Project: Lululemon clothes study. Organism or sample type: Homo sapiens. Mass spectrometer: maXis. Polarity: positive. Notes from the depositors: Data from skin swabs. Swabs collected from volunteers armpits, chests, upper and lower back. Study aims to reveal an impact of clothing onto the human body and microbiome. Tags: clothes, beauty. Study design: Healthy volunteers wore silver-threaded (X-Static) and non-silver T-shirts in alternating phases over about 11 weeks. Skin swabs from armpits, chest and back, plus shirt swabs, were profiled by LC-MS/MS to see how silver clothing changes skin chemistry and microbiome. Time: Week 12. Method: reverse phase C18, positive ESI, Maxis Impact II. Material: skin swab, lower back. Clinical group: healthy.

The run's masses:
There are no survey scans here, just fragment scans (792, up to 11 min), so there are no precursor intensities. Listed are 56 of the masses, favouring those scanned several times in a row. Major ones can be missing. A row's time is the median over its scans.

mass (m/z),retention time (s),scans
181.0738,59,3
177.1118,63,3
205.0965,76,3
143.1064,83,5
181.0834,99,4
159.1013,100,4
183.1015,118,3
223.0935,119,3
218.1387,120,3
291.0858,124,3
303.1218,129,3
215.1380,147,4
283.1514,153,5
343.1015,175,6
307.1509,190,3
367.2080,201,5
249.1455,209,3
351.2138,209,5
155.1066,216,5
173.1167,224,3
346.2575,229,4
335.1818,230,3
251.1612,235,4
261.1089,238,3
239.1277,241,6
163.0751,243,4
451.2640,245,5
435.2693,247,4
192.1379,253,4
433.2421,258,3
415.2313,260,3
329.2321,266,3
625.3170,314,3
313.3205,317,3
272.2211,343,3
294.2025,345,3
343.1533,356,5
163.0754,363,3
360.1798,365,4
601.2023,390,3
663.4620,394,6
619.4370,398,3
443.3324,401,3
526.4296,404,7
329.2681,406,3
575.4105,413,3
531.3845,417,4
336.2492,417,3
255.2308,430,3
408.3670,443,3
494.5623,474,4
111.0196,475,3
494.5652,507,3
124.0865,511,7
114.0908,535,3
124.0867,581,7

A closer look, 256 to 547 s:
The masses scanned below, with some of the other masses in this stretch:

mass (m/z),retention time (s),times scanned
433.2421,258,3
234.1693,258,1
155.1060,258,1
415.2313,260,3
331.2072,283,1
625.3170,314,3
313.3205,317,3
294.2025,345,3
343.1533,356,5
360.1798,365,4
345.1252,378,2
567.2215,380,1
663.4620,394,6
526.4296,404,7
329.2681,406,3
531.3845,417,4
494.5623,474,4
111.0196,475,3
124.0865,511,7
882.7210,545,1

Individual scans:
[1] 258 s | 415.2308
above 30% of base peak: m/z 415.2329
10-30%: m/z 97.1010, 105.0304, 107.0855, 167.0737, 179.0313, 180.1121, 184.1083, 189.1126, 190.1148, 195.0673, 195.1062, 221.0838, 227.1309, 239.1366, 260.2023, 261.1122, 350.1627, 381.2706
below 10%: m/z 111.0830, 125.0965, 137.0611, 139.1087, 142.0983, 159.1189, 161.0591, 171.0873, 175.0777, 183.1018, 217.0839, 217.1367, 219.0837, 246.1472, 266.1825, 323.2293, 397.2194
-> Precursor loses H2O to 397.2194. The ion is C21H35O8+. This scan alone may not settle the call.

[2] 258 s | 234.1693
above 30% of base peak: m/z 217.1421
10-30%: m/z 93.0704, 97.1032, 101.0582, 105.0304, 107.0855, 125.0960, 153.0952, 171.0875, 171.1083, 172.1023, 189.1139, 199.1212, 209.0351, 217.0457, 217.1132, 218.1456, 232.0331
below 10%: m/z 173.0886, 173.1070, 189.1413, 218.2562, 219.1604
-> Precursor loses NH3 to 217.1421. [M+NH4]+ of C11H20O4; best candidate, uncertain: azelaic acid monoethyl ester, CCOC(=O)CCCCCCCC(=O)O. This scan alone may not settle the call.
Ranked candidates for C11H20O4 [M+NH4]+: azelaic acid monoethyl ester, CCOC(=O)CCCCCCCC(=O)O, p=0.62; none of these, p=0.38

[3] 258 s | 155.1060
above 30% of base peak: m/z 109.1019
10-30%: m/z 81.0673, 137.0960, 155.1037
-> Precursor loses H2O to 137.0960, CH2O2 to 109.1019. Likely formula C9H14O2 ([M+H]+, ion C9H15O2+).
Ranked candidates for C9H14O2 [M+H]+: 1,3-dimethylcyclohex-3-ene-1-carboxylic acid, CC1=CCCC(C)(C(=O)O)C1, p=0.07; 3,4-dimethylcyclohex-3-ene-1-carboxylic acid, CC1=C(C)CC(C(=O)O)CC1, p=0.03; none of these, p=0.90

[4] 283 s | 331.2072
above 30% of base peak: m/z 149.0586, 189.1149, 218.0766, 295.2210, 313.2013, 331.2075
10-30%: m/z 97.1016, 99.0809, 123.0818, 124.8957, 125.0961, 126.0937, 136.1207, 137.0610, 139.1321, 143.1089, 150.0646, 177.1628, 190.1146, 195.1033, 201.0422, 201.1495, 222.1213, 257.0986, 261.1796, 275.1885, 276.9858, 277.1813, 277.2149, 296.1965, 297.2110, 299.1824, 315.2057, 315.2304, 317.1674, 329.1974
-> Precursor loses CH4O to 299.1824. By mass alone: 97.1016 C7H13+.

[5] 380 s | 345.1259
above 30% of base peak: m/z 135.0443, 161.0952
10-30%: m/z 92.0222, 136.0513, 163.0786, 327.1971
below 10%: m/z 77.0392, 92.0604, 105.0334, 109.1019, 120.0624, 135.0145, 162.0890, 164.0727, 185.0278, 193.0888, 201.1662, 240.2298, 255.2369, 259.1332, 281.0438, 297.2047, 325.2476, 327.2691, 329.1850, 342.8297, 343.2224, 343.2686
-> Likely formula C20H21ClO3 ([M+H]+, ion C20H22ClO3+).
Ranked candidates for C20H21ClO3 [M+H]+: COc1ccc(C(=O)C(Cl)C(=O)c2ccc(C(C)(C)C)cc2)cc1, p=0.38; none of these, p=0.62

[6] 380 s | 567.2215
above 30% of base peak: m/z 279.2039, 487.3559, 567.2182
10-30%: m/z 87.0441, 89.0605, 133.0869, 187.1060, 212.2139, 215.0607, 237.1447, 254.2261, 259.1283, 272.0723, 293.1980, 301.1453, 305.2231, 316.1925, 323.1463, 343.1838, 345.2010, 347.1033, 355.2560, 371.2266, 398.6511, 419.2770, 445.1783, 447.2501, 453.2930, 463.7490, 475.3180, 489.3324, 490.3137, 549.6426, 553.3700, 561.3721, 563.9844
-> By mass alone: 89.0605 C4H9O2+, 87.0441 C4H7O2+.

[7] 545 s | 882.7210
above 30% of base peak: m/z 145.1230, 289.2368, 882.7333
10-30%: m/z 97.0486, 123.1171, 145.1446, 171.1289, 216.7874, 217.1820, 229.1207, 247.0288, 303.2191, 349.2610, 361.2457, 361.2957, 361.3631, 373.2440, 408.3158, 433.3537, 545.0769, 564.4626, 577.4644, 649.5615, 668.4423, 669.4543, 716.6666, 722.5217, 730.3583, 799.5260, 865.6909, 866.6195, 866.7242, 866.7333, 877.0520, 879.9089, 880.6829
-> Precursor loses NH3 to 865.6909. By mass alone: 145.1446 C6H17N4+.

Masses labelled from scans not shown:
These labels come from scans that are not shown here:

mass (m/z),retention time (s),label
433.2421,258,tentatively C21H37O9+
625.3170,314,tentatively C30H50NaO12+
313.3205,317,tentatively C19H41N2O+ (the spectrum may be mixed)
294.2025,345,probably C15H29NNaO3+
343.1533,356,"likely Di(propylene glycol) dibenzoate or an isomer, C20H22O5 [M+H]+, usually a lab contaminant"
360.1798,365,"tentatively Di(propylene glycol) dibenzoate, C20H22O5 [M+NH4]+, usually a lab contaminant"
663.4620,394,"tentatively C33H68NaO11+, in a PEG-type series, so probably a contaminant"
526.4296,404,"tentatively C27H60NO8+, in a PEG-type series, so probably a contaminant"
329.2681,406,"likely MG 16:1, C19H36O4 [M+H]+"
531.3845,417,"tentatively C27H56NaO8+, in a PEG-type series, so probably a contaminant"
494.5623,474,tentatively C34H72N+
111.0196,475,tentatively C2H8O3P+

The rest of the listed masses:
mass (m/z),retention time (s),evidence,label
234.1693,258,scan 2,"tentatively azelaic acid monoethyl ester, C11H20O4 [M+NH4]+"
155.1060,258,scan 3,probably C9H14O2 [M+H]+
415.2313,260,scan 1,probably C21H35O8+
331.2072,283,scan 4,unlabelled
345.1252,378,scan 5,probably C20H21ClO3 [M+H]+
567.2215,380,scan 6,unlabelled
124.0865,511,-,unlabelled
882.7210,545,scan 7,unlabelled